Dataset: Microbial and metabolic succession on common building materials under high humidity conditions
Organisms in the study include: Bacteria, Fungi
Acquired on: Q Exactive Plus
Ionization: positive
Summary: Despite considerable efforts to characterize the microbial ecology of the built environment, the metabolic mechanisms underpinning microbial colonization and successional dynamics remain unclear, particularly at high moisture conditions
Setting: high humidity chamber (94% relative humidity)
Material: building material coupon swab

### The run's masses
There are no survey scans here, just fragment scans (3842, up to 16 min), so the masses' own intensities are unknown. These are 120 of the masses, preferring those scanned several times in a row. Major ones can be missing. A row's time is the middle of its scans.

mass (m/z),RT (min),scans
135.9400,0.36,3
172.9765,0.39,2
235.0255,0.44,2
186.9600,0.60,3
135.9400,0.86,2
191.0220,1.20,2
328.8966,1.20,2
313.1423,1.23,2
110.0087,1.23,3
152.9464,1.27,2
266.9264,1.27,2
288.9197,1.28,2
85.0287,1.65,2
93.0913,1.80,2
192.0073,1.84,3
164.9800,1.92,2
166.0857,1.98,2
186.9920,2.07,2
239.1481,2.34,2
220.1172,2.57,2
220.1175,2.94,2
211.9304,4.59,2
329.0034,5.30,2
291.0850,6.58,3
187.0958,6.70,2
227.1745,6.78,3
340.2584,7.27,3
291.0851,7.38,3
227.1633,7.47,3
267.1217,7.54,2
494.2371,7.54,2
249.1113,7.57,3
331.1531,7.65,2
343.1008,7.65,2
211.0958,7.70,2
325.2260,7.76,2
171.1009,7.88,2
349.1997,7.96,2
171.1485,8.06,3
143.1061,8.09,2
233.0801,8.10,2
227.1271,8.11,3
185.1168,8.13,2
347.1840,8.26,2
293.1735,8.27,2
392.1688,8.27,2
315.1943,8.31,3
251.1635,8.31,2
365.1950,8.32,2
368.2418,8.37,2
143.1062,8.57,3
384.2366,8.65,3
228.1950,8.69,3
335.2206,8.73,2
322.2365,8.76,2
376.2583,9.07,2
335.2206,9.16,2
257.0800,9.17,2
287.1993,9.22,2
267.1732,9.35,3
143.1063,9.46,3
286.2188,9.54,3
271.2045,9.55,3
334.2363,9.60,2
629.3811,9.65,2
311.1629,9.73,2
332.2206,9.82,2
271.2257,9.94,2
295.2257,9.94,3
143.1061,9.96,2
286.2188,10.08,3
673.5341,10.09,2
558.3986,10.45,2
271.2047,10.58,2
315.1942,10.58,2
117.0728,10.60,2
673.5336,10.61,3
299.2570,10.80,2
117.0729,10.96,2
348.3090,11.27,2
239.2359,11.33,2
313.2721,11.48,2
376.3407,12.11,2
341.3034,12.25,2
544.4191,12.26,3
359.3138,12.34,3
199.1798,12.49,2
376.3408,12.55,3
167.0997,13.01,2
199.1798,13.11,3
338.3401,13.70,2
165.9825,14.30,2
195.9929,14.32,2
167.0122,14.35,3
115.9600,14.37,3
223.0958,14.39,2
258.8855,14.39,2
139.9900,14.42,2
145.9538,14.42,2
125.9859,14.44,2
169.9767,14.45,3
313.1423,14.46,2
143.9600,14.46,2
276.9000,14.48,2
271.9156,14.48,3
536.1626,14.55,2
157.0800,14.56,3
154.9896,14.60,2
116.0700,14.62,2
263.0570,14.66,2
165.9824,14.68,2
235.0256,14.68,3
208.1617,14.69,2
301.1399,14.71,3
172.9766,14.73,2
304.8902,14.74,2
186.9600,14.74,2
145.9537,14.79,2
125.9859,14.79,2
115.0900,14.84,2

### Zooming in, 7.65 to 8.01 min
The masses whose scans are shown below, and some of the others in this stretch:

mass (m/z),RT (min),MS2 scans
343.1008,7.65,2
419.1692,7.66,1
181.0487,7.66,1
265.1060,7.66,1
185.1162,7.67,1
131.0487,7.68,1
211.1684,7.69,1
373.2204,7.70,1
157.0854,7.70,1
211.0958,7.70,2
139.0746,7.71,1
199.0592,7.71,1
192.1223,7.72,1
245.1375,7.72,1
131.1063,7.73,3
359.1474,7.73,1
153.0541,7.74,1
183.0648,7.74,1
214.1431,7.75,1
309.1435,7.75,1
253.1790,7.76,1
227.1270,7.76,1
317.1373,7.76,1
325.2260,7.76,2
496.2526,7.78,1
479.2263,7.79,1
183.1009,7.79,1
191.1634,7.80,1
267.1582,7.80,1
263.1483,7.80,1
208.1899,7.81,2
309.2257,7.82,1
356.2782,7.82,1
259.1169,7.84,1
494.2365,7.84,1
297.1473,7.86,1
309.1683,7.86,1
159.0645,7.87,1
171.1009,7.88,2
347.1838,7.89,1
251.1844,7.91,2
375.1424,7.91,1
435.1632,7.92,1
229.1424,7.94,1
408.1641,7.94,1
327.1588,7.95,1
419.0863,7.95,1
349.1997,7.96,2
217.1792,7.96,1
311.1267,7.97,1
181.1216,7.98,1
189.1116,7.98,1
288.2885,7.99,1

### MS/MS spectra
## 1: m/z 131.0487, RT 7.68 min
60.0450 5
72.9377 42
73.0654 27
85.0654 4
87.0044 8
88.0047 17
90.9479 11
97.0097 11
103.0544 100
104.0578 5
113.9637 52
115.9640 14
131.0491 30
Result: The ion is C9H7O+. Much of the strong signal is not assigned to this ion.

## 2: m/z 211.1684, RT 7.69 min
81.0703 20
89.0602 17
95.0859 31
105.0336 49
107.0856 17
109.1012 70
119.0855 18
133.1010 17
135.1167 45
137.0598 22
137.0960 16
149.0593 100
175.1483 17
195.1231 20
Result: Ion C13H23O2+, likely [M+H]+ of C13H22O2; structure open. (p = 0.93).
Peak assignments:
  m/z 81.0703 C6H9+
  m/z 95.0859 C7H11+
  m/z 107.0856 C8H11+
  m/z 109.1012 C8H13+
  m/z 133.1010 C10H13+
  m/z 135.1167 C10H15+ loss of C3H8O2
  m/z 137.0960 C9H13O+ loss of C4H10O
  m/z 175.1483 C13H19+ loss of 2 H2O

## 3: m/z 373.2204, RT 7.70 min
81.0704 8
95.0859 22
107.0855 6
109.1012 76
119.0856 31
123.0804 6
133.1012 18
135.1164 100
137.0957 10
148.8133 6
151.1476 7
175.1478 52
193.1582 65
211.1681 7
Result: Ion C19H33O7+, likely [M+H]+ of C19H32O7; structure open. (p = 0.95).
Peak assignments:
  m/z 81.0704 C6H9+
  m/z 95.0859 C7H11+
  m/z 107.0855 C8H11+
  m/z 109.1012 C8H13+
  m/z 119.0856 C9H11+
  m/z 123.0804 C8H11O+
  m/z 133.1012 C10H13+
  m/z 135.1164 C10H15+
  m/z 137.0957 C9H13O+
  m/z 151.1476 C11H19+
  m/z 175.1478 C13H19+
  m/z 193.1582 C13H21O+
  m/z 211.1681 C13H23O2+
Chance of each structure for C19H32O7 [M+H]+:
  CC1=CC(=O)CC(C)(C)C1CCC(C)OC1OC(CO)C(O)C(O)C1O: 0.12
  not listed: 0.88

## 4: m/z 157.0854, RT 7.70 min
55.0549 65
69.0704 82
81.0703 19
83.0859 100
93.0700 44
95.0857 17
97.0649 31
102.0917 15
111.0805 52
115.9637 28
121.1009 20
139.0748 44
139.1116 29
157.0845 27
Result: The ion is C8H13O3+. (p = 1.00).
Peak assignments:
  m/z 55.0549 C4H7+
  m/z 69.0704 C5H9+ loss of C3H4O3
  m/z 81.0703 C6H9+ loss of C2H4O3
  m/z 83.0859 C6H11+ loss of C2H2O3
  m/z 93.0700 C7H9+ loss of CH2O2 + H2O
  m/z 95.0857 C7H11+ loss of CH2O3
  m/z 97.0649 C6H9O+ loss of C2H4O2
  m/z 111.0805 C7H11O+ loss of CH2O2
  m/z 139.0748 C8H11O2+ loss of H2O
  m/z 157.0845 precursor

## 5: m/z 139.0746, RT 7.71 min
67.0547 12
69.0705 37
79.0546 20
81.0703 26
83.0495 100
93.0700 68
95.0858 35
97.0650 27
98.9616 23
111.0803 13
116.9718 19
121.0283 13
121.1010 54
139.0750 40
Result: The ion is C8H11O2+. (p = 1.00).
Peak assignments:
  m/z 67.0547 C5H7+ loss of C3H4O2
  m/z 69.0705 C5H9+ loss of C3H2O2
  m/z 79.0546 C6H7+ loss of C2H4O2
  m/z 81.0703 C6H9+ loss of C2H2O2
  m/z 83.0495 C5H7O+ loss of C3H4O
  m/z 93.0700 C7H9+ loss of CH2O2
  m/z 95.0858 C7H11+ loss of CO2
  m/z 97.0650 C6H9O+ loss of C2H2O
  m/z 111.0803 C7H11O+ loss of CO
  m/z 139.0750 precursor

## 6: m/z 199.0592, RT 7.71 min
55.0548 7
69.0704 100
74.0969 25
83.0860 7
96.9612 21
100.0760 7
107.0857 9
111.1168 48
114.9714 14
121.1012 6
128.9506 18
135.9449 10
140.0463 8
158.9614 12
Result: Ion C9H11O5+, likely [M+H]+ of C9H10O5; structure open. Much of the strong signal is not assigned to this ion.

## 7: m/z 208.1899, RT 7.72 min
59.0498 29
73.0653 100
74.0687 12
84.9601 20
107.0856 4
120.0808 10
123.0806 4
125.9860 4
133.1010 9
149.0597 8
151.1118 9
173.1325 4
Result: Ion formula probably C10H26NO3+. (p = 0.68).
Peak assignments:
  m/z 59.0498 C3H7O+
  m/z 73.0653 C4H9O+
  m/z 107.0856 C8H11+

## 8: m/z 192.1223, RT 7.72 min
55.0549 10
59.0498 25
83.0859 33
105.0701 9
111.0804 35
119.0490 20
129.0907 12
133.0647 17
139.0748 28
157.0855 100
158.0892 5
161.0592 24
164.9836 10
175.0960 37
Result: Ion C8H18NO4+, likely [M+NH4]+ of C8H14O4; structure open. (p = 0.99).
Peak assignments:
  m/z 55.0549 C4H7+
  m/z 59.0498 C3H7O+
  m/z 83.0859 C6H11+
  m/z 111.0804 C7H11O+
  m/z 129.0907 C7H13O2+ loss of CH5NO2
  m/z 139.0748 C8H11O2+ loss of 2 H2O + NH3
  m/z 157.0855 C8H13O3+ loss of H2O + NH3
  m/z 175.0960 C8H15O4+ loss of NH3

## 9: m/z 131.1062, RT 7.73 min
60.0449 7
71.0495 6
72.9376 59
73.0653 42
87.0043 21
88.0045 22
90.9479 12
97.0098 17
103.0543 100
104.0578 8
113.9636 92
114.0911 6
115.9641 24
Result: Ion C7H15O2+, likely [M+H]+ of C7H14O2; structure open. Much of the strong signal is not assigned to this ion.

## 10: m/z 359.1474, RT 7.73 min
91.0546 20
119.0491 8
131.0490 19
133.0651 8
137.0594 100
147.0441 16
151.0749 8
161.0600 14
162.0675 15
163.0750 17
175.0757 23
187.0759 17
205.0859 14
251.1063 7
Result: [M+H-H2O]+ of C20H24O7; best candidate, uncertain: COc1cc(C(O)C(CO)Oc2ccc(C=CCO)cc2OC)ccc1O. (p = 0.57).
Peak assignments:
  m/z 91.0546 C7H7+
  m/z 119.0491 C8H7O+
  m/z 131.0490 C9H7O+
  m/z 133.0651 C9H9O+
  m/z 137.0594 C8H9O2+
  m/z 147.0441 C9H7O2+
  m/z 151.0749 C9H11O2+
  m/z 161.0600 C10H9O2+
  m/z 162.0675 C10H10O2+•
  m/z 163.0750 C10H11O2+
  m/z 175.0757 C11H11O2+
  m/z 187.0759 C12H11O2+
  m/z 205.0859 C12H13O3+
  m/z 251.1063 C17H15O2+
Chance of each structure for C20H24O7 [M+H-H2O]+:
  COc1cc(C(O)C(CO)Oc2ccc(C=CCO)cc2OC)ccc1O: 0.57
  not listed: 0.43

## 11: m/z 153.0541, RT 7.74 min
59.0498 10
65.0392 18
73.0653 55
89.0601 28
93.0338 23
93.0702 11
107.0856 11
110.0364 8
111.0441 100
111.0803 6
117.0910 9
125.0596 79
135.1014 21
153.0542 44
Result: Tentatively Vanillin, COc1cc(C=O)ccc1O or a related isomer (C8H8O3, [M+H]+). (p = 0.54).
Peak assignments:
  m/z 65.0392 C5H5+ loss of C3H4O3
  m/z 93.0338 C6H5O+ loss of C2H4O2
  m/z 111.0441 C6H7O2+ loss of C2H2O
  m/z 125.0596 C7H9O2+ loss of CO
  m/z 153.0542 precursor
Chance of each structure for C8H8O3 [M+H]+:
  Vanillin, COc1cc(C=O)ccc1O: 0.35
  5-methoxy-6-oxocyclohexa-1,3-diene-1-carbaldehyde, COC1C=CC=C(C=O)C1=O: 0.07
  not listed: 0.58

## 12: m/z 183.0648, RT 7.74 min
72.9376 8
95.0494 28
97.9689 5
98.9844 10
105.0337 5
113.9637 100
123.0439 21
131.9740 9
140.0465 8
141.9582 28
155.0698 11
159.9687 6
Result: Ion C9H11O4+, likely [M+H]+ of C9H10O4; structure open. Much of the strong signal is not assigned to this ion.

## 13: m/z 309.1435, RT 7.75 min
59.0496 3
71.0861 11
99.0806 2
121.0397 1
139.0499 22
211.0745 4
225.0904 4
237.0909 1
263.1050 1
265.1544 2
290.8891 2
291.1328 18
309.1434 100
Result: Ion C15H21N2O5+, likely [M+H]+ of C15H20N2O5; structure open. (p = 0.90).
Peak assignments:
  m/z 59.0496 C3H7O+
  m/z 71.0861 C5H11+
  m/z 99.0806 C6H11O+
  m/z 121.0397 C6H5N2O+
  m/z 139.0499 C6H7N2O2+
  m/z 211.0745 C14H11O2+
  m/z 265.1544 C14H21N2O3+ loss of CO2
  m/z 291.1328 C15H19N2O4+ loss of H2O
  m/z 309.1434 precursor

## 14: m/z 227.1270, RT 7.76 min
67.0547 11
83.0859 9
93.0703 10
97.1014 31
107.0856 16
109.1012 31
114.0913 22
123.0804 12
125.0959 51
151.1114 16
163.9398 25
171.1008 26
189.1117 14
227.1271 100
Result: Ion C12H19O4+, likely [M+H]+ of C12H18O4; structure open. (p = 0.72).
Peak assignments:
  m/z 67.0547 C5H7+
  m/z 83.0859 C6H11+
  m/z 93.0703 C7H9+
  m/z 97.1014 C7H13+
  m/z 107.0856 C8H11+
  m/z 109.1012 C8H13+
  m/z 123.0804 C8H11O+
  m/z 125.0959 C8H13O+
  m/z 151.1114 C10H15O+ loss of C2H4O3
  m/z 171.1008 C9H15O3+ loss of C3H4O
  m/z 189.1117 C9H17O4+ loss of C3H2
  m/z 227.1271 precursor

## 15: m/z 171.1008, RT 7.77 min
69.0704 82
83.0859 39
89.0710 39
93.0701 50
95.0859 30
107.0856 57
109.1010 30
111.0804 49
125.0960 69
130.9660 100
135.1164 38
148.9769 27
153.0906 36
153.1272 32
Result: Ion C9H15O3+, likely [M+H]+ of C9H14O3; structure open. This scan alone may not settle the call. (p = 0.90).
Peak assignments:
  m/z 69.0704 C5H9+
  m/z 83.0859 C6H11+ loss of C3H4O3
  m/z 93.0701 C7H9+ loss of C2H6O3
  m/z 95.0859 C7H11+ loss of C2H4O3
  m/z 107.0856 C8H11+ loss of CH2O2 + H2O
  m/z 109.1010 C8H13+ loss of CH2O3
  m/z 111.0804 C7H11O+ loss of C2H4O2
  m/z 125.0960 C8H13O+ loss of CH2O2
  m/z 153.0906 C9H13O2+ loss of H2O
Chance of each structure for C9H14O3 [M+H]+:
  4-hydroxybut-2-enyl 2-methylbut-2-enoate, CC=C(C)C(=O)OCC=CCO: 0.18
  Myrotheciumone A, CC1C2CC(=O)OC2CC1(C)O: 0.04
  not listed: 0.78

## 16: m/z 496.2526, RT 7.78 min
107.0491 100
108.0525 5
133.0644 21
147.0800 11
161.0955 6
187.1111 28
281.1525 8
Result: Tentatively OCC1OC(OC(CCc2ccc(O)cc2)CC(O)CCc2ccc(O)cc2)C(O)C(O)C1O or a related isomer (C25H34O9, [M+NH4]+). (p = 0.52).
Peak assignments:
  m/z 107.0491 C7H7O+
  m/z 133.0644 C9H9O+
  m/z 147.0800 C10H11O+
  m/z 161.0955 C11H13O+
  m/z 187.1111 C13H15O+

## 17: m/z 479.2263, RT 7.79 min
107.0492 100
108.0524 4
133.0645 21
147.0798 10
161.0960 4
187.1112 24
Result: Elutes with scan 16, and together they fit one molecule, C25H34O9, as [M+NH4]+ there and [M+H]+ here. Tentatively OCC1OC(OC(CCc2ccc(O)cc2)CC(O)CCc2ccc(O)cc2)C(O)C(O)C1O or a related isomer (C25H34O9, [M+H]+). (p = 0.61).
Peak assignments:
  m/z 107.0492 C7H7O+
  m/z 133.0645 C9H9O+
  m/z 147.0798 C10H11O+
  m/z 161.0960 C11H13O+
  m/z 187.1112 C13H15O+

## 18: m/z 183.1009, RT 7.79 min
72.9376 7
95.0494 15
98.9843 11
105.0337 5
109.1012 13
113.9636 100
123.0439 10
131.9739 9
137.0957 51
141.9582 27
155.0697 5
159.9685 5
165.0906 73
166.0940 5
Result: Ion C10H15O3+, likely [M+H]+ of C10H14O3; structure open. (p = 0.95).
Peak assignments:
  m/z 95.0494 C6H7O+ loss of C4H8O2
  m/z 105.0337 C7H5O+
  m/z 109.1012 C8H13+ loss of C2H2O3
  m/z 123.0439 C7H7O2+ loss of C3H8O
  m/z 137.0957 C9H13O+ loss of CH2O2
  m/z 155.0697 C8H11O3+ loss of C2H4
  m/z 165.0906 C10H13O2+ loss of H2O

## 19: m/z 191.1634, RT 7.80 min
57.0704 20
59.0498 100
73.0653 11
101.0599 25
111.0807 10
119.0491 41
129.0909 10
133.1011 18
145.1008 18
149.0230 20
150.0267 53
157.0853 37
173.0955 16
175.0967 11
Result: Ion formula probably C10H23O3+. This scan alone may not settle the call. Much of the strong signal is not assigned to this ion.

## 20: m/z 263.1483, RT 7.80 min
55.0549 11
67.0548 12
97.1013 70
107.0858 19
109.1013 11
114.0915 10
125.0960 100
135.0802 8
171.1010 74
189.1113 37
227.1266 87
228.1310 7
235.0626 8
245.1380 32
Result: Probably MG 9:1;O2, C12H22O6, as [M+H]+. (p = 0.75).
Peak assignments:
  m/z 55.0549 C4H7+
  m/z 67.0548 C5H7+
  m/z 97.1013 C7H13+
  m/z 107.0858 C8H11+
  m/z 109.1013 C8H13+
  m/z 125.0960 C8H13O+
  m/z 135.0802 C9H11O+
  m/z 171.1010 C9H15O3+ loss of C3H8O3
  m/z 189.1113 C9H17O4+ loss of C3H6O2
  m/z 227.1266 C12H19O4+ loss of 2 H2O
  m/z 245.1380 C12H21O5+ loss of H2O

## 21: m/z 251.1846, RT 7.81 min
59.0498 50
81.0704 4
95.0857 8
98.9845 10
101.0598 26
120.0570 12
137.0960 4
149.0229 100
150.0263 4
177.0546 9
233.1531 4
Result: By mass alone: 95.0857 C7H11+, 59.0498 C3H7O+.

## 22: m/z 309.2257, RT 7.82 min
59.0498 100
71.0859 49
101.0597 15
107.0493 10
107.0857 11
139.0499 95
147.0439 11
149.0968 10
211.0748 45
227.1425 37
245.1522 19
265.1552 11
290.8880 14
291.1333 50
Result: The ion is C15H33O6+. This scan alone may not settle the call.

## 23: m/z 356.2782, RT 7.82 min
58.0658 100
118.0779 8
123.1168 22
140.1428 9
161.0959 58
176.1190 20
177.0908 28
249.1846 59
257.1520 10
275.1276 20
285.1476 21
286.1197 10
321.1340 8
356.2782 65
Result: Ion formula probably C20H38NO4+. This scan alone may not settle the call. (p = 0.74).
Peak assignments:
  m/z 123.1168 C9H15+
  m/z 161.0959 C11H13O+
  m/z 176.1190 C12H16O+•
  m/z 177.0908 C11H13O2+
  m/z 356.2782 precursor

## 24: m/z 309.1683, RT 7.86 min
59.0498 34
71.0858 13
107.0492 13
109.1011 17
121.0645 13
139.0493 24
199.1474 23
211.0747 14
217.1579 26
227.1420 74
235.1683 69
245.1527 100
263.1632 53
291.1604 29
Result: Ion C17H25O5+, likely [M+H]+ of C17H24O5; structure open. (p = 0.73).
Peak assignments:
  m/z 59.0498 C3H7O+
  m/z 71.0858 C5H11+
  m/z 107.0492 C7H7O+
  m/z 109.1011 C8H13+
  m/z 121.0645 C8H9O+
  m/z 199.1474 C15H19+
  m/z 211.0747 C14H11O2+
  m/z 217.1579 C15H21O+ loss of C2H4O4
  m/z 227.1420 C16H19O+
  m/z 235.1683 C15H23O2+ loss of C2H2O3
  m/z 245.1527 C16H21O2+ loss of CH2O2 + H2O
  m/z 263.1632 C16H23O3+ loss of CH2O2
  m/z 291.1604 C17H23O4+ loss of H2O

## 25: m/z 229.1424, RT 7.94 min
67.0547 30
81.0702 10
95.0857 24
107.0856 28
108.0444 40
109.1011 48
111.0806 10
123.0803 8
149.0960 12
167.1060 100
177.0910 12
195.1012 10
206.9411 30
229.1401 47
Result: Ion C12H21O4+, likely [M+H]+ of C12H20O4; structure open. (p = 0.97).
Peak assignments:
  m/z 67.0547 C5H7+
  m/z 81.0702 C6H9+
  m/z 95.0857 C7H11+
  m/z 107.0856 C8H11+
  m/z 109.1011 C8H13+
  m/z 111.0806 C7H11O+
  m/z 123.0803 C8H11O+
  m/z 149.0960 C10H13O+
  m/z 167.1060 C10H15O2+ loss of C2H6O2
  m/z 177.0910 C11H13O2+
  m/z 195.1012 C11H15O3+

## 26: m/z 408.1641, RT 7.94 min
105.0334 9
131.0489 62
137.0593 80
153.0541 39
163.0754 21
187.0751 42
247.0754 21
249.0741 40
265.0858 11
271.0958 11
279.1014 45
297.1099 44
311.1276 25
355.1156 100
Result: Ion C20H26NO8+, likely [M+NH4]+ of C20H22O8; structure open. (p = 0.98).
Peak assignments:
  m/z 105.0334 C7H5O+
  m/z 131.0489 C9H7O+
  m/z 137.0593 C8H9O2+
  m/z 153.0541 C8H9O3+
  m/z 163.0754 C10H11O2+
  m/z 187.0751 C12H11O2+
  m/z 247.0754 C17H11O2+
  m/z 249.0741 C13H13O5+
  m/z 265.0858 C17H13O3+
  m/z 271.0958 C16H15O4+
  m/z 279.1014 C18H15O3+
  m/z 311.1276 C19H19O4+
  m/z 355.1156 C20H19O6+ loss of 2 H2O + NH3

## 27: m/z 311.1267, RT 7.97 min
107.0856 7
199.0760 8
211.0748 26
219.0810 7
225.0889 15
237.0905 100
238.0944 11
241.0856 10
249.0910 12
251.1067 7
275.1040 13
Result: The ion is C19H19O4+. (p = 1.00).
Peak assignments:
  m/z 107.0856 C8H11+
  m/z 199.0760 C13H11O2+
  m/z 211.0748 C14H11O2+
  m/z 219.0810 C16H11O+ loss of C3H8O3
  m/z 237.0905 C16H13O2+ loss of C3H6O2
  m/z 241.0856 C15H13O3+ loss of C4H6O
  m/z 249.0910 C17H13O2+ loss of C2H6O2
  m/z 251.1067 C17H15O2+ loss of C2H4O2

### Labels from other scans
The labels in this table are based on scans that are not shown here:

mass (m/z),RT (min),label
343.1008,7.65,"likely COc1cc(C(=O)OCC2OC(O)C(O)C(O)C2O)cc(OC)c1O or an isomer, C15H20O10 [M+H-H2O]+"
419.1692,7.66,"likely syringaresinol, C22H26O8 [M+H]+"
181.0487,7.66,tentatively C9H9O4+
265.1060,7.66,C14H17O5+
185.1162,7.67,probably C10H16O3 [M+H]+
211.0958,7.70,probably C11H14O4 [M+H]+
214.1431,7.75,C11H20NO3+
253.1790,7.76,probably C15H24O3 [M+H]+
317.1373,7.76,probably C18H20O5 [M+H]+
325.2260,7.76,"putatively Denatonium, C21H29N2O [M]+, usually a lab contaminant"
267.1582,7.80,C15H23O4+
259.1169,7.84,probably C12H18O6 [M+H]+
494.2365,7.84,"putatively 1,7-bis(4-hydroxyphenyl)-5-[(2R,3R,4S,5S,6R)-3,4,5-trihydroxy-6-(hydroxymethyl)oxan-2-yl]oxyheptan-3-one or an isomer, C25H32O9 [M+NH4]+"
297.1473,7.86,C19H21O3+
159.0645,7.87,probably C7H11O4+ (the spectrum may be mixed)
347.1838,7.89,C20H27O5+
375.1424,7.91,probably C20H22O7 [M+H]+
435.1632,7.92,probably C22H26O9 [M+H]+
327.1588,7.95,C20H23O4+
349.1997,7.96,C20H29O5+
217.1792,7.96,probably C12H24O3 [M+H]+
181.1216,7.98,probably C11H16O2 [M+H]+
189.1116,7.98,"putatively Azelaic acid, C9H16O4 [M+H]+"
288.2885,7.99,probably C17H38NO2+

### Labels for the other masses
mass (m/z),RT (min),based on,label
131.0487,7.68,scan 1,probably C9H7O+ (the spectrum may be mixed)
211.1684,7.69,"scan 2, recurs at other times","probably C13H22O2 [M+H]+ (perhaps background, or a peak's tail)"
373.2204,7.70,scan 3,probably C19H32O7 [M+H]+
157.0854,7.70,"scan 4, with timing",probably [M+H-H2O]+ of the molecule that gives 192.1223 (C8H14O4)
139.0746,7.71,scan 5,C8H11O2+
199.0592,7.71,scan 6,probably C9H10O5 [M+H]+ (the spectrum may be mixed)
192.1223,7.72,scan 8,probably C8H14O4 [M+NH4]+
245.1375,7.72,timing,probably [M+H-H2O]+ of the molecule that gives 263.1483 (likely MG 9:1;O2)
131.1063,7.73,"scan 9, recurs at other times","probably C7H14O2 [M+H]+ (the spectrum may be mixed) (perhaps background, or a peak's tail)"
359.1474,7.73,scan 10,"tentatively COc1cc(C(O)C(CO)Oc2ccc(C=CCO)cc2OC)ccc1O, C20H24O7 [M+H-H2O]+"
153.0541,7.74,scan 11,"tentatively Vanillin or an isomer, C8H8O3 [M+H]+"
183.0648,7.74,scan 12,probably C9H10O4 [M+H]+ (the spectrum may be mixed)
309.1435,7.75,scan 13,probably C15H20N2O5 [M+H]+
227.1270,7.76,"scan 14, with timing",probably [M+H-2H2O]+ of the molecule that gives 263.1483 (likely MG 9:1;O2)
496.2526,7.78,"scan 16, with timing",probably [M+NH4]+ of the molecule that gives 479.2263 (C25H34O9)
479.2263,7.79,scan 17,"tentatively OCC1OC(OC(CCc2ccc(O)cc2)CC(O)CCc2ccc(O)cc2)C(O)C(O)C1O or an isomer, C25H34O9 [M+H]+"
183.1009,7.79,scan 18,probably C10H14O3 [M+H]+
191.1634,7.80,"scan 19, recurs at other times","tentatively C10H23O3+ (the spectrum may be mixed) (perhaps background, or a peak's tail)"
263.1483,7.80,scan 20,"likely MG 9:1;O2, C12H22O6 [M+H]+"
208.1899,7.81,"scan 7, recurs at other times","tentatively C10H26NO3+ (perhaps background, or a peak's tail)"
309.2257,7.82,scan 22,probably C15H33O6+
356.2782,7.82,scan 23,tentatively C20H38NO4+
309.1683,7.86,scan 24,probably C17H24O5 [M+H]+
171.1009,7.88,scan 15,probably C9H14O3 [M+H]+
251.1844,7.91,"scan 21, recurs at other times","unlabelled (perhaps background, or a peak's tail)"
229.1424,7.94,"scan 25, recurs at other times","probably C12H20O4 [M+H]+ (perhaps background, or a peak's tail)"
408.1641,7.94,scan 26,probably C20H22O8 [M+NH4]+
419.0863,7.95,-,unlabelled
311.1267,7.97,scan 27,C19H19O4+

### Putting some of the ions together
- At 7.72 min, 2 masses probably come from one molecule, C8H14O4: 192.1223 [M+NH4]+ and 157.0854 [M+H-H2O]+.
- At 7.79 min, 2 masses probably come from one molecule, tentatively OCC1OC(OC(CCc2ccc(O)cc2)CC(O)CCc2ccc(O)cc2)C(O)C(O)C1O or an isomer (C25H34O9): 479.2263 [M+H]+ and 496.2526 [M+NH4]+.
- At 7.80 min, 3 masses probably come from one molecule, likely MG 9:1;O2 (C12H22O6): 263.1483 [M+H]+, 245.1375 [M+H-H2O]+ and 227.1270 [M+H-2H2O]+.